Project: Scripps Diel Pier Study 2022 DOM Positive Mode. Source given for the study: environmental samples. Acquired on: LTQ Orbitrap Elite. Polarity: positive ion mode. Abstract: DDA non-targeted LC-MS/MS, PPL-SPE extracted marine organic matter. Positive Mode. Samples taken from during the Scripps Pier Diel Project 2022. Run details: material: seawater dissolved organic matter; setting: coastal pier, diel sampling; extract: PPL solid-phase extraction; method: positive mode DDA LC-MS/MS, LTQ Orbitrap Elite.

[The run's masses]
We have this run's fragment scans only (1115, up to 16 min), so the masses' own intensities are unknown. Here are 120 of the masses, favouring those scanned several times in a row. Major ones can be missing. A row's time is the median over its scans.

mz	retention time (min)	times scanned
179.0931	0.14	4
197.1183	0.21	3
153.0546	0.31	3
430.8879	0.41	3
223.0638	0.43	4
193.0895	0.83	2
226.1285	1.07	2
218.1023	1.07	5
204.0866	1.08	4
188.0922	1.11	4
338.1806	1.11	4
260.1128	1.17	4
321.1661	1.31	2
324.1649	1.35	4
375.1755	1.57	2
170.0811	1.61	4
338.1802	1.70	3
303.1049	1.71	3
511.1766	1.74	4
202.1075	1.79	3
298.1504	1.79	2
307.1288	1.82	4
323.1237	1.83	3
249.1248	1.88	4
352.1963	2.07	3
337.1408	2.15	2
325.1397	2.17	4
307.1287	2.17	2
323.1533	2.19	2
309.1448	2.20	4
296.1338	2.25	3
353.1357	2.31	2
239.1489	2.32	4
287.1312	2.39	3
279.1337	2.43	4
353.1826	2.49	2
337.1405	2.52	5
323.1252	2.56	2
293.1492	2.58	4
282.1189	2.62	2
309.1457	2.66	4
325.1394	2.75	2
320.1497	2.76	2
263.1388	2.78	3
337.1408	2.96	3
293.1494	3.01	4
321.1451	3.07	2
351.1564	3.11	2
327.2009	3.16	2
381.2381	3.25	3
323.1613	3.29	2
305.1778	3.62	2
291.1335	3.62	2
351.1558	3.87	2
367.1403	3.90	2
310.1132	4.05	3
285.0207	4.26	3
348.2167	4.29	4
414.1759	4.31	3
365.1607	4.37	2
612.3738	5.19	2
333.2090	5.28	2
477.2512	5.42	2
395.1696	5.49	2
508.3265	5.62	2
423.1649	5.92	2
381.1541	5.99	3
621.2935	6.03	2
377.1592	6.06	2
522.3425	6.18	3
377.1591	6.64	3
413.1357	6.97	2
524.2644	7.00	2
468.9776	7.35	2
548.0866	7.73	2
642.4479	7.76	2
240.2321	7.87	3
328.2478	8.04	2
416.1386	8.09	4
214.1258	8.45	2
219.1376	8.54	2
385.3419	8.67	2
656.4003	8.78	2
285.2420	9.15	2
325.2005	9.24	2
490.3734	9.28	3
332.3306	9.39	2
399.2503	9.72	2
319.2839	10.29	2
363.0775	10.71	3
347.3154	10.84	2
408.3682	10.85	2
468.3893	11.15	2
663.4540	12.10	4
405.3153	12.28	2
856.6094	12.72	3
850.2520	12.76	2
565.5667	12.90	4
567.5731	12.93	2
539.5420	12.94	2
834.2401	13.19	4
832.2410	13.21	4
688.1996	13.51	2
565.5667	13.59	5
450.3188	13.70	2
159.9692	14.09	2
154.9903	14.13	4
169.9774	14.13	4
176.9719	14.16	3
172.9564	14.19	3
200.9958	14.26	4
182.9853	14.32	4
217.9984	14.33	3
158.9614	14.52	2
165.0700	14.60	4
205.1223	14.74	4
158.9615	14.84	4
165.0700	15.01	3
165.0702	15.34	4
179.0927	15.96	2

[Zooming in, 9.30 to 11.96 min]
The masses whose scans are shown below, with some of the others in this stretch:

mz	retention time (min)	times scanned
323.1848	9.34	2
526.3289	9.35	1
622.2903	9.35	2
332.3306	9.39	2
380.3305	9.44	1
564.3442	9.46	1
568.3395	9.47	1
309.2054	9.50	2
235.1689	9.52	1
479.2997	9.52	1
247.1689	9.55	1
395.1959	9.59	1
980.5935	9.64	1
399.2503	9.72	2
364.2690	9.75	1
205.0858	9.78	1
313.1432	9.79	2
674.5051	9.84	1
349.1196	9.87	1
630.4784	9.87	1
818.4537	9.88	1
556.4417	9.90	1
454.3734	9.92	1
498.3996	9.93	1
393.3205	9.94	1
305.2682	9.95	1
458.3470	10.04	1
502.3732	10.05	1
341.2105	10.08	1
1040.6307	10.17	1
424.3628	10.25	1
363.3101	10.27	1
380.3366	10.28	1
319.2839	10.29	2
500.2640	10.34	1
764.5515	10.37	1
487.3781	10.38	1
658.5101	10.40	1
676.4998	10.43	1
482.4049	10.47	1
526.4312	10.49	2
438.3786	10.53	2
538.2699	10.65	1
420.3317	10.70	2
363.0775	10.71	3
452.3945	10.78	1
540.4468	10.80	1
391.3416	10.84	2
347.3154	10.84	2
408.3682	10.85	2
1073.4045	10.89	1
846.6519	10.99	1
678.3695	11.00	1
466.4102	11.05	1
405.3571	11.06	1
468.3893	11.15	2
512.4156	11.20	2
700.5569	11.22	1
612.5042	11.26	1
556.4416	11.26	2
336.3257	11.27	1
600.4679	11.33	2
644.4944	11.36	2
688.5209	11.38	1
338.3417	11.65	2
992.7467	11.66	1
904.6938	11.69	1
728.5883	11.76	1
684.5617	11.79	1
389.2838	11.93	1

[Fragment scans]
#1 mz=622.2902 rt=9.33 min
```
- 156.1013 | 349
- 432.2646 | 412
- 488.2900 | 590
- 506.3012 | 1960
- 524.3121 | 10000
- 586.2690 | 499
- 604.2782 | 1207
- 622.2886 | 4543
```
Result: Losses from the precursor: H2O to 604.2782, H3PO4 to 524.3121. No formula scored well. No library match.

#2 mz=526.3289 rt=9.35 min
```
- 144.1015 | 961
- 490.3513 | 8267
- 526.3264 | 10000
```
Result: Ion formula probably C28H49NO6P+. This ion alone may not settle the call.

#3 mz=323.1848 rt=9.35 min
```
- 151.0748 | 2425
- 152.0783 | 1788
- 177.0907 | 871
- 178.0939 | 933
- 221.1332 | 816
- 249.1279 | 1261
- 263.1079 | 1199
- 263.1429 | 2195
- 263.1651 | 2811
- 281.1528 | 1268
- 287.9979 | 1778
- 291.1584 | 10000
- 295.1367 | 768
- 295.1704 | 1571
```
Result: Ion formula probably C18H27O5+.

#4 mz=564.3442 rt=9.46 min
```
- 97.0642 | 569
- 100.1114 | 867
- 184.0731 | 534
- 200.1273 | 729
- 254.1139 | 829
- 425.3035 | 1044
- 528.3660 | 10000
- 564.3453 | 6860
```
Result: Losses from the precursor: HCl to 528.3660. Fragments with one fitting formula: 100.1114 C6H14N+, 97.0642 C6H9O+. No formula scored well. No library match.

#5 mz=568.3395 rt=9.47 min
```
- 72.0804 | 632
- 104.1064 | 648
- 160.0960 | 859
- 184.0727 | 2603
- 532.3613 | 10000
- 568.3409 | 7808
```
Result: Losses from the precursor: HCl to 532.3613. Fragments with one fitting formula: 160.0960 C7H14NO3+, 104.1064 C5H14NO+, 72.0804 C4H10N+. No formula scored well. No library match.

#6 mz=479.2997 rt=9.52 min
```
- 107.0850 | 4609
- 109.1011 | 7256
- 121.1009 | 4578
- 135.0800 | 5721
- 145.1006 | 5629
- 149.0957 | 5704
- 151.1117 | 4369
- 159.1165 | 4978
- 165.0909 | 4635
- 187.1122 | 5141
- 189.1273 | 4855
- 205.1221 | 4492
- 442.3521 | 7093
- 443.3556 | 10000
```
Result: Ion formula probably C27H43O7+.
Assigned peaks: m/z 107.0850 C8H11+ | m/z 109.1011 C8H13+ | m/z 121.1009 C9H13+ | m/z 135.0800 C9H11O+ | m/z 145.1006 C11H13+ | m/z 149.0957 C10H13O+ | m/z 151.1117 C10H15O+ | m/z 159.1165 C12H15+ | m/z 165.0909 C10H13O2+ | m/z 189.1273 C13H17O+ | m/z 205.1221 C13H17O2+

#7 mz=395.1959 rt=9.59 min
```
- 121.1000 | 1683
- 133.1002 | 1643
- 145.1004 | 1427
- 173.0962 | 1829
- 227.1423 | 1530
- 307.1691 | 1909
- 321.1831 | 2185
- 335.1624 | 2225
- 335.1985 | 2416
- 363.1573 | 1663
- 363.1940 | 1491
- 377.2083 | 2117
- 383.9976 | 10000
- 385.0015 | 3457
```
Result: Ion formula probably C23H27N2O4+. A better scan would help confirm this.
Assigned peaks: m/z 121.1000 C9H13+ | m/z 133.1002 C10H13+ | m/z 145.1004 C11H13+ | m/z 173.0962 C12H13O+ | m/z 227.1423 C16H19O+ loss of C7H8N2O3 | m/z 307.1691 C21H23O2+ loss of C2H4N2O2 | m/z 321.1831 C22H25O2+ loss of CH2N2O2 | m/z 335.1624 C22H23O3+ loss of CH4N2O

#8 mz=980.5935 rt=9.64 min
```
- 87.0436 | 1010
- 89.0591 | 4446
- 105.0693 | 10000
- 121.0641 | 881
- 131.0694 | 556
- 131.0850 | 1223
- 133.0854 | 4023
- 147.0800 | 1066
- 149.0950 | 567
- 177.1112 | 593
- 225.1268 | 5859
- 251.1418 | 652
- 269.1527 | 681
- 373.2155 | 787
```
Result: Fragments with one fitting formula: 133.0854 C6H13O3+, 131.0850 C10H11+, 121.0641 C8H9O+, 105.0693 C8H9+, 89.0591 C4H9O2+, 87.0436 C4H7O2+. Possible markers: 133.0854 (polyethylene glycol unit), 89.0591 (polyethylene glycol unit). No formula scored well. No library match.

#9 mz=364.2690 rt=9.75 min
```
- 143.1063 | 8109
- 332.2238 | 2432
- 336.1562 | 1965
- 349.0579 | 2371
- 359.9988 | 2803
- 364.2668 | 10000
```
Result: Ion formula probably C18H38NO6+.

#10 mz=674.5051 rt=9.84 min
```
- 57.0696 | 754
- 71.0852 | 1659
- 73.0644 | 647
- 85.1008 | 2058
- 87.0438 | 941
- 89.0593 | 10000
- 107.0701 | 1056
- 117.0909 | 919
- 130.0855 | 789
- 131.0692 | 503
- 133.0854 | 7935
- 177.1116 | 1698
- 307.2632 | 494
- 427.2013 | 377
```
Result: Tentatively CCCCCCCCCCCOCCOCCOCCOCCOCCOCCOCCOCCOCCOCCOCCO or a related isomer (C33H68O12, [M+NH4]+). Likely class: Organooxygen compounds.
Assigned peaks: m/z 57.0696 C4H9+ | m/z 71.0852 C5H11+ | m/z 73.0644 C4H9O+ | m/z 85.1008 C6H13+ | m/z 87.0438 C4H7O2+ | m/z 89.0593 C4H9O2+ | m/z 107.0701 C4H11O3+ | m/z 117.0909 C6H13O2+ | m/z 131.0692 C6H11O3+ | m/z 133.0854 C6H13O3+ | m/z 177.1116 C8H17O4+ | m/z 307.2632 C20H35O2+

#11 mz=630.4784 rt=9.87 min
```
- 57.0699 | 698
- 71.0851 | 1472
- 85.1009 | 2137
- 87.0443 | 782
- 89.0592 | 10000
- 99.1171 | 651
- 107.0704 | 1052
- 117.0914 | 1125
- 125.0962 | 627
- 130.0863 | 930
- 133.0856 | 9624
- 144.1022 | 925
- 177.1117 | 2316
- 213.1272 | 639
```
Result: Tentatively CCCCCCCCCCCOCCOCCOCCOCCOCCOCCOCCOCCOCCOCCO or a related isomer (C31H64O11, [M+NH4]+).
Assigned peaks: m/z 57.0699 C4H9+ | m/z 71.0851 C5H11+ | m/z 85.1009 C6H13+ | m/z 87.0443 C4H7O2+ | m/z 89.0592 C4H9O2+ | m/z 99.1171 C7H15+ | m/z 107.0704 C4H11O3+ | m/z 117.0914 C6H13O2+ | m/z 125.0962 C8H13O+ | m/z 133.0856 C6H13O3+ | m/z 177.1117 C8H17O4+ | m/z 213.1272 C15H17O+

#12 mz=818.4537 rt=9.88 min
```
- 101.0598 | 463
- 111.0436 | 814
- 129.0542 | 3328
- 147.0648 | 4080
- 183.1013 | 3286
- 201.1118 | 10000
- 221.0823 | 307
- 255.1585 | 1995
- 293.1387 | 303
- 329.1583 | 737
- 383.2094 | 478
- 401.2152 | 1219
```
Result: Tentatively O=C1CCCCC(=O)OCCCCOC(=O)CCCCC(=O)OCCCCOC(=O)CCCCC(=O)OCCCCOC(=O)CCCCC(=O)OCCCCO1 (C40H64O16, [M+NH4]+).
Chance of each structure for C40H64O16 [M+NH4]+: 0.60 O=C1CCCCC(=O)OCCCCOC(=O)CCCCC(=O)OCCCCOC(=O)CCCCC(=O)OCCCCOC(=O)CCCCC(=O)OCCCCO1 | 0.40 none of these
Assigned peaks: m/z 101.0598 C5H9O2+ | m/z 111.0436 C6H7O2+ | m/z 129.0542 C6H9O3+ | m/z 147.0648 C6H11O4+ | m/z 183.1013 C10H15O3+ | m/z 201.1118 C10H17O4+ | m/z 255.1585 C14H23O4+ | m/z 329.1583 C16H25O7+ | m/z 401.2152 C20H33O8+

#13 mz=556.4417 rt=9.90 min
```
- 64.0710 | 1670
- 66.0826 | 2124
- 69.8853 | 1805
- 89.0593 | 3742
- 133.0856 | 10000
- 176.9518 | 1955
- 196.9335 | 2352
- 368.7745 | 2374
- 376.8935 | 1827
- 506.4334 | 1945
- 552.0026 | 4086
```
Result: Tentatively Octaethylene glycol monododecyl ether, CCCCCCCCCCCCOCCOCCOCCOCCOCCOCCOCCOCCO or a related isomer (C28H58O9, [M+NH4]+).

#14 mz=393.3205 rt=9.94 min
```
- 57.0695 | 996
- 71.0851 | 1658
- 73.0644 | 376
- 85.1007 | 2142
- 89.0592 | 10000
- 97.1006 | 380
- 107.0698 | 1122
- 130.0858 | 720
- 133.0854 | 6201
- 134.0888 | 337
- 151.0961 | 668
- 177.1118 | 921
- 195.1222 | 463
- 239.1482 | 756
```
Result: Tentatively 2-[2-[2-[2-(2-undecoxyethoxy)ethoxy]ethoxy]ethoxy]ethanol, CCCCCCCCCCCOCCOCCOCCOCCOCCO or a related isomer (C21H44O6, [M+H]+). Likely class: Organooxygen compounds.
Assigned peaks: m/z 57.0695 C4H9+ | m/z 71.0851 C5H11+ | m/z 85.1007 C6H13+ | m/z 107.0698 C4H11O3+ | m/z 151.0961 C6H15O4+ | m/z 195.1222 C8H19O5+ loss of C13H26O | m/z 239.1482 C10H23O6+ loss of C11H22

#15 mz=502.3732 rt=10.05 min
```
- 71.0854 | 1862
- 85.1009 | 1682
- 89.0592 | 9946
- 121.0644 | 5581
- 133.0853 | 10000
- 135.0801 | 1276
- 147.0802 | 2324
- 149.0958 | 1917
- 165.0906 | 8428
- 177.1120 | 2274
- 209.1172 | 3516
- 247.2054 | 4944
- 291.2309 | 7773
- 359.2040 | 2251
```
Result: C27H52NO7+; most likely C27H48O7 as [M+NH4]+. No structure assigned. Likely class: Benzene and substituted derivatives.
Chance of each structure for C27H48O7 [M+NH4]+: 0.21 CCCCCCC(C)(C)c1ccc(OCCOCCOCCOCCOCCOCCO)cc1 | 0.14 CCCCCCCCCc1ccc(OCCOCCOCCOCCOCCOCCO)cc1 | 0.65 none of these
Assigned peaks: m/z 71.0854 C5H11+ | m/z 85.1009 C6H13+ | m/z 121.0644 C8H9O+ | m/z 135.0801 C9H11O+ | m/z 147.0802 C10H11O+ | m/z 149.0958 C10H13O+ | m/z 165.0906 C10H13O2+ | m/z 209.1172 C12H17O3+ | m/z 247.2054 C17H27O+ | m/z 359.2040 C18H31O7+ loss of C9H21N

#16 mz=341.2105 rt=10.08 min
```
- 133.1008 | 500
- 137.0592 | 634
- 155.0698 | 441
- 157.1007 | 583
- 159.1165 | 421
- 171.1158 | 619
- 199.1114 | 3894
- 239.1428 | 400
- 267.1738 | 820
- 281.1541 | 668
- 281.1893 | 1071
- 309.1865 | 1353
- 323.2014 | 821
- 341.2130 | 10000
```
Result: Losses from the precursor: C2H4O2 to 281.1893. Fragments with one fitting formula: 171.1158 C13H15+, 159.1165 C12H15+, 157.1007 C12H13+, 155.0698 C8H11O3+, 133.1008 C10H13+. No formula scored well. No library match.

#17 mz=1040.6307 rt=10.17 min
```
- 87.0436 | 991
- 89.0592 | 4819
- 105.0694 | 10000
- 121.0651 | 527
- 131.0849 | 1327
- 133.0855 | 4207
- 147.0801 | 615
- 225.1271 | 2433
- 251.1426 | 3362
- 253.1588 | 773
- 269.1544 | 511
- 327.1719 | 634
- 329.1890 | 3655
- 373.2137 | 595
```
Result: Fragments with one fitting formula: 133.0855 C6H13O3+, 131.0849 C10H11+, 105.0694 C8H9+, 89.0592 C4H9O2+, 87.0436 C4H7O2+. Possible markers: 133.0855 (polyethylene glycol unit), 89.0592 (polyethylene glycol unit). No formula scored well. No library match.

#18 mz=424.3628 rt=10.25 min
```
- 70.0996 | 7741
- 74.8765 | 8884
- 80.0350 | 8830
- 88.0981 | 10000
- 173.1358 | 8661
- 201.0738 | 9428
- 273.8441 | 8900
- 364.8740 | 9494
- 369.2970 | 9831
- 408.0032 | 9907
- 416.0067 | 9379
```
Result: Composition C22H50NO6+; not identified further. A better scan would help confirm this.

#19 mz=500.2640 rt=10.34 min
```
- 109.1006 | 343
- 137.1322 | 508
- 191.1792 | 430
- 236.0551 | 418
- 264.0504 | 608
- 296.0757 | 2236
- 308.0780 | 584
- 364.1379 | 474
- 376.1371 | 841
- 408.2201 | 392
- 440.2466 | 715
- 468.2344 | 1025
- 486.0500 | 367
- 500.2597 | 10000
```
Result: Ion formula probably C28H38NO7+.
Assigned peaks: m/z 109.1006 C8H13+ | m/z 137.1322 C10H17+ | m/z 191.1792 C14H23+ | m/z 236.0551 C11H10NO5+ | m/z 296.0757 C13H14NO7+ | m/z 364.1379 C18H22NO7+ loss of C10H16 | m/z 376.1371 C19H22NO7+ loss of C9H16 | m/z 500.2597 C28H38NO7+ (precursor)

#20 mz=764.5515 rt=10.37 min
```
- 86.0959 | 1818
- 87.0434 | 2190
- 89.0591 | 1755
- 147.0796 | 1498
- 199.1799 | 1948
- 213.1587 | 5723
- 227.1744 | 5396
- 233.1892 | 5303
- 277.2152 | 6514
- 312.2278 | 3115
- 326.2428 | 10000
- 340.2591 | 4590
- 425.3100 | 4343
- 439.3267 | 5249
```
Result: Ion formula probably C40H78NO12+. A better scan would help confirm this.
Assigned peaks: m/z 87.0434 C4H7O2+ | m/z 89.0591 C4H9O2+ | m/z 147.0796 C10H11O+ | m/z 233.1892 C16H25O+ | m/z 277.2152 C18H29O2+ | m/z 425.3100 C21H45O8+ | m/z 439.3267 C25H45NO5+•

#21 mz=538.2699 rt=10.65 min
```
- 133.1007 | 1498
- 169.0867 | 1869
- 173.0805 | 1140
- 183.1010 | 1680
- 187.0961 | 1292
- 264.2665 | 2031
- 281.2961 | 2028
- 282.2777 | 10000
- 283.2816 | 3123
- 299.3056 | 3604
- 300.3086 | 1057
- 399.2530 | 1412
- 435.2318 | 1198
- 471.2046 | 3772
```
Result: Fragments with one fitting formula: 173.0805 C8H13O4+, 133.1007 C10H13+. No formula scored well. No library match.

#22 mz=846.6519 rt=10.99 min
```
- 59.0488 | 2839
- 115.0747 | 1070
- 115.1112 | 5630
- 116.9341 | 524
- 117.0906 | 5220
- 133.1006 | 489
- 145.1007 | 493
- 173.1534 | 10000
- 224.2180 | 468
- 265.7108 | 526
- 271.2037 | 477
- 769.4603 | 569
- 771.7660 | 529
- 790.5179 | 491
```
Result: C43H92NO14+; most likely C43H88O14 as [M+NH4]+. No structure assigned. Likely class: Organooxygen compounds.
Chance of each structure for C43H88O14 [M+NH4]+: 0.17 CCCCOCC(C)OCC(C)OCC(C)OCC(C)OCC(C)OCC(C)OCC(C)OCC(C)OCC(C)OCC(C)OCC(C)OCC(C)OCC(C)O (in silico) | 0.09 CCCCOC(C)COC(C)COC(C)COC(C)COC(C)COC(C)COC(C)COC(C)COC(C)COC(C)COC(C)COC(C)COC(C)CO | 0.74 none of these
Assigned peaks: m/z 59.0488 C3H7O+ | m/z 115.0747 C6H11O2+ | m/z 115.1112 C7H15O+ | m/z 117.0906 C6H13O2+ | m/z 133.1006 C10H13+ | m/z 145.1007 C11H13+ | m/z 173.1534 C10H21O2+

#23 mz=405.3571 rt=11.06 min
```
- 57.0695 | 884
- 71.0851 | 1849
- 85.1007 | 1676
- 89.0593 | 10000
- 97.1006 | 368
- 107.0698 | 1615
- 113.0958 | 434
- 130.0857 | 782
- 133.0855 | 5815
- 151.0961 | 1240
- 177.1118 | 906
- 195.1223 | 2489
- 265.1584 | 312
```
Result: Tentatively 2-[2-[2-(2-pentadecoxyethoxy)ethoxy]ethoxy]ethanol, CCCCCCCCCCCCCCCOCCOCCOCCOCCO or a related isomer (C23H48O5, [M+H]+). Likely class: Organooxygen compounds.
Assigned peaks: m/z 57.0695 C4H9+ | m/z 71.0851 C5H11+ | m/z 85.1007 C6H13+ | m/z 107.0698 C4H11O3+ | m/z 113.0958 C7H13O+ | m/z 151.0961 C6H15O4+ | m/z 195.1223 C8H19O5+

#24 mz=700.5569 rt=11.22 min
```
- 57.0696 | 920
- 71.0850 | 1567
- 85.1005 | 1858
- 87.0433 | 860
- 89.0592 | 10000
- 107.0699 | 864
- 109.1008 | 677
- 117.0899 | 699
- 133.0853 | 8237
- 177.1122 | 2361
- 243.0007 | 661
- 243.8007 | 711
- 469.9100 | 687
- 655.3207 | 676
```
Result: Tentatively CCCCCCCCCCCCCCCCOCCOCCOCCOCCOCCOCCOCCOCCOCCOCCO or a related isomer (C36H74O11, [M+NH4]+).
Chance of each structure for C36H74O11 [M+NH4]+: 0.40 CCCCCCCCCCCCCCCCOCCOCCOCCOCCOCCOCCOCCOCCOCCOCCO | 0.60 none of these
Assigned peaks: m/z 57.0696 C4H9+ | m/z 71.0850 C5H11+ | m/z 85.1005 C6H13+ | m/z 87.0433 C4H7O2+ | m/z 89.0592 C4H9O2+ | m/z 107.0699 C4H11O3+ | m/z 109.1008 C8H13+ | m/z 117.0899 C6H13O2+ | m/z 133.0853 C6H13O3+ | m/z 177.1122 C8H17O4+

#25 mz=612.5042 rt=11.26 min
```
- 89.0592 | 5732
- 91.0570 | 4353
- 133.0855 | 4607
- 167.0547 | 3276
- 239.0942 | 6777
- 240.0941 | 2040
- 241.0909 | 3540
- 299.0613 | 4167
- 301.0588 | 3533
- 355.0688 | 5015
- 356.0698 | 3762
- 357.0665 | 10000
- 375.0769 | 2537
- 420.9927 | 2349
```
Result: Composition C32H70NO9+; not identified further. A better scan would help confirm this.

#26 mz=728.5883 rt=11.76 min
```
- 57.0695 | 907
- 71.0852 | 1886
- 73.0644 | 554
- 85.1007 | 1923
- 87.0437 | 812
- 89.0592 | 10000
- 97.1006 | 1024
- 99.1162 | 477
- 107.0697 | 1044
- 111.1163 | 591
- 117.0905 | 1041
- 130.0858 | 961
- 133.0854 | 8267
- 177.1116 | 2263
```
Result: Tentatively CCCCCCCCCCCCCCCCCCOCCOCCOCCOCCOCCOCCOCCOCCOCCOCCO or a related isomer (C38H78O11, [M+NH4]+). Likely class: Organooxygen compounds.
Assigned peaks: m/z 57.0695 C4H9+ | m/z 71.0852 C5H11+ | m/z 73.0644 C4H9O+ | m/z 85.1007 C6H13+ | m/z 87.0437 C4H7O2+ | m/z 97.1006 C7H13+ | m/z 99.1162 C7H15+ | m/z 107.0697 C4H11O3+ | m/z 111.1163 C8H15+ | m/z 117.0905 C6H13O2+

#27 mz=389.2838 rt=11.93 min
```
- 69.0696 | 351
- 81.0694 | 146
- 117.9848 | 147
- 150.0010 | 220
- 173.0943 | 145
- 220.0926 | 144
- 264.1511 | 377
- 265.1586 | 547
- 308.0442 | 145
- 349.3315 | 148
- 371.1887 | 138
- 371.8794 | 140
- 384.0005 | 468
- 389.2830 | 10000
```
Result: Ion formula probably C28H37O+. A better scan would help confirm this.

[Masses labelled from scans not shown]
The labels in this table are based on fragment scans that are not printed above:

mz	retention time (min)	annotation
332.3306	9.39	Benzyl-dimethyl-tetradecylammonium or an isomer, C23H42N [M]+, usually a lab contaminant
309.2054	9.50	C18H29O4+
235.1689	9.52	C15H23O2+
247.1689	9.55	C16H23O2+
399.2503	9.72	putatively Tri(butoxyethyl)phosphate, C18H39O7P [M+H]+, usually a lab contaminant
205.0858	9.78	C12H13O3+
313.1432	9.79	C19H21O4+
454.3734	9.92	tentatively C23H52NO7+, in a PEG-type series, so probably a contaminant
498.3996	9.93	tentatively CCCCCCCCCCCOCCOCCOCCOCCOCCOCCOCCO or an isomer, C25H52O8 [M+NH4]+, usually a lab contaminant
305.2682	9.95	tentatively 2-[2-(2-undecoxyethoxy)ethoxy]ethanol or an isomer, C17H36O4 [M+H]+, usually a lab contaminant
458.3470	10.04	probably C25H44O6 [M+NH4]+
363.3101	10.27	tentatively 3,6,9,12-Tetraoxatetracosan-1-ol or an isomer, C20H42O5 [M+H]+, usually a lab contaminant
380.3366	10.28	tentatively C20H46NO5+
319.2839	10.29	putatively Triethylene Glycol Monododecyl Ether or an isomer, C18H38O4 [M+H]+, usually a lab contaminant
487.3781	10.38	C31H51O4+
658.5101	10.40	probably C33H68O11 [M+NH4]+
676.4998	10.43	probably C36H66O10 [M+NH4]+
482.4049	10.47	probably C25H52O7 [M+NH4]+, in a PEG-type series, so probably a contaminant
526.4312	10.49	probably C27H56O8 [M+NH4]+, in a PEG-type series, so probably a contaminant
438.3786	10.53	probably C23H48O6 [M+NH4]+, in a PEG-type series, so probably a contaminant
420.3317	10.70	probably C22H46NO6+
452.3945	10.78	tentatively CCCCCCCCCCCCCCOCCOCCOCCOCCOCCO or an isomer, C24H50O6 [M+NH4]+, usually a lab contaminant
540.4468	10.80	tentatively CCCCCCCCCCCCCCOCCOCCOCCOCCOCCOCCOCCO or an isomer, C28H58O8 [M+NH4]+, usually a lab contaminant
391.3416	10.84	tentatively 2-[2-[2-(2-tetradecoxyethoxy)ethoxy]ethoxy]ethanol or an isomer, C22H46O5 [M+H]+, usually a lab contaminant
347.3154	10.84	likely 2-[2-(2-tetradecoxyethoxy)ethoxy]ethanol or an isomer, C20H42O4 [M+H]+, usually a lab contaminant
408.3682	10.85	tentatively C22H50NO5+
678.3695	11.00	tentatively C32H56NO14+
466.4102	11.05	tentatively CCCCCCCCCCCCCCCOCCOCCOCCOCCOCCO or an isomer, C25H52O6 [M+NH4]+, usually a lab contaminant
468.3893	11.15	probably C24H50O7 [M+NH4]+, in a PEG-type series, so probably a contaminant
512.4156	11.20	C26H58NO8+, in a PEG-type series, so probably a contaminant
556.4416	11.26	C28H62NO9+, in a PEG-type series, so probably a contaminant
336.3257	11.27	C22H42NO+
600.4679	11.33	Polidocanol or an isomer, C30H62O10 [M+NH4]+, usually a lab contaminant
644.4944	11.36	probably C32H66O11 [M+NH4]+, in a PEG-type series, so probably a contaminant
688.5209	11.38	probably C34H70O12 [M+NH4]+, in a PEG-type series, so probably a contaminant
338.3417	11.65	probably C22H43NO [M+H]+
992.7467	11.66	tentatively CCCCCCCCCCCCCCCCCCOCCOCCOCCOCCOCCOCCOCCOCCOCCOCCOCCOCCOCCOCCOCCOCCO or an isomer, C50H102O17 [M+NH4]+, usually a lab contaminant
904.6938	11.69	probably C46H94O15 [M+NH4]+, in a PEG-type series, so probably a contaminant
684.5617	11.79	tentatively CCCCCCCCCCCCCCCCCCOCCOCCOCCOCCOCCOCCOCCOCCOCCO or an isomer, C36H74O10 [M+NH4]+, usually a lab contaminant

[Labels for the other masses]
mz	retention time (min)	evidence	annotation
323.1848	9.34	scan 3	tentatively C18H27O5+
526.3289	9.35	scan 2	tentatively C28H49NO6P+
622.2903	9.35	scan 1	unlabelled
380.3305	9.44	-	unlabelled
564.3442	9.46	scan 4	unlabelled
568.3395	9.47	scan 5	unlabelled
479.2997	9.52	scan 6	tentatively C27H43O7+
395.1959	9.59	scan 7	tentatively C23H27N2O4+
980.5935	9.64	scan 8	unlabelled
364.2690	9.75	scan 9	tentatively C18H38NO6+
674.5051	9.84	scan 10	tentatively CCCCCCCCCCCOCCOCCOCCOCCOCCOCCOCCOCCOCCOCCOCCO or an isomer, C33H68O12 [M+NH4]+, usually a lab contaminant
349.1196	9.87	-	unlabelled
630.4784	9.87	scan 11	tentatively CCCCCCCCCCCOCCOCCOCCOCCOCCOCCOCCOCCOCCOCCO or an isomer, C31H64O11 [M+NH4]+, usually a lab contaminant
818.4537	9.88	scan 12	tentatively O=C1CCCCC(=O)OCCCCOC(=O)CCCCC(=O)OCCCCOC(=O)CCCCC(=O)OCCCCOC(=O)CCCCC(=O)OCCCCO1, C40H64O16 [M+NH4]+, usually a lab contaminant
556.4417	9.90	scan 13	tentatively Octaethylene glycol monododecyl ether or an isomer, C28H58O9 [M+NH4]+, usually a lab contaminant
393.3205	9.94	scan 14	tentatively 2-[2-[2-[2-(2-undecoxyethoxy)ethoxy]ethoxy]ethoxy]ethanol or an isomer, C21H44O6 [M+H]+, usually a lab contaminant
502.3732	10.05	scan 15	probably C27H48O7 [M+NH4]+
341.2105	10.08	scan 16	unlabelled
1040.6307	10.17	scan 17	unlabelled
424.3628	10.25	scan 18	probably C22H50NO6+
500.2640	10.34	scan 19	tentatively C28H38NO7+
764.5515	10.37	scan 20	tentatively C40H78NO12+
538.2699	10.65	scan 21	unlabelled
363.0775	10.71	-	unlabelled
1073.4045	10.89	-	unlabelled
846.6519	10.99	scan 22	probably C43H88O14 [M+NH4]+
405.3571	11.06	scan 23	tentatively 2-[2-[2-(2-pentadecoxyethoxy)ethoxy]ethoxy]ethanol or an isomer, C23H48O5 [M+H]+, usually a lab contaminant
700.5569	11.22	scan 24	tentatively CCCCCCCCCCCCCCCCOCCOCCOCCOCCOCCOCCOCCOCCOCCOCCO or an isomer, C36H74O11 [M+NH4]+, usually a lab contaminant
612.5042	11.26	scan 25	probably C32H70NO9+
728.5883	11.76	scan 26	tentatively CCCCCCCCCCCCCCCCCCOCCOCCOCCOCCOCCOCCOCCOCCOCCOCCO or an isomer, C38H78O11 [M+NH4]+, usually a lab contaminant
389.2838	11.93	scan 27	tentatively C28H37O+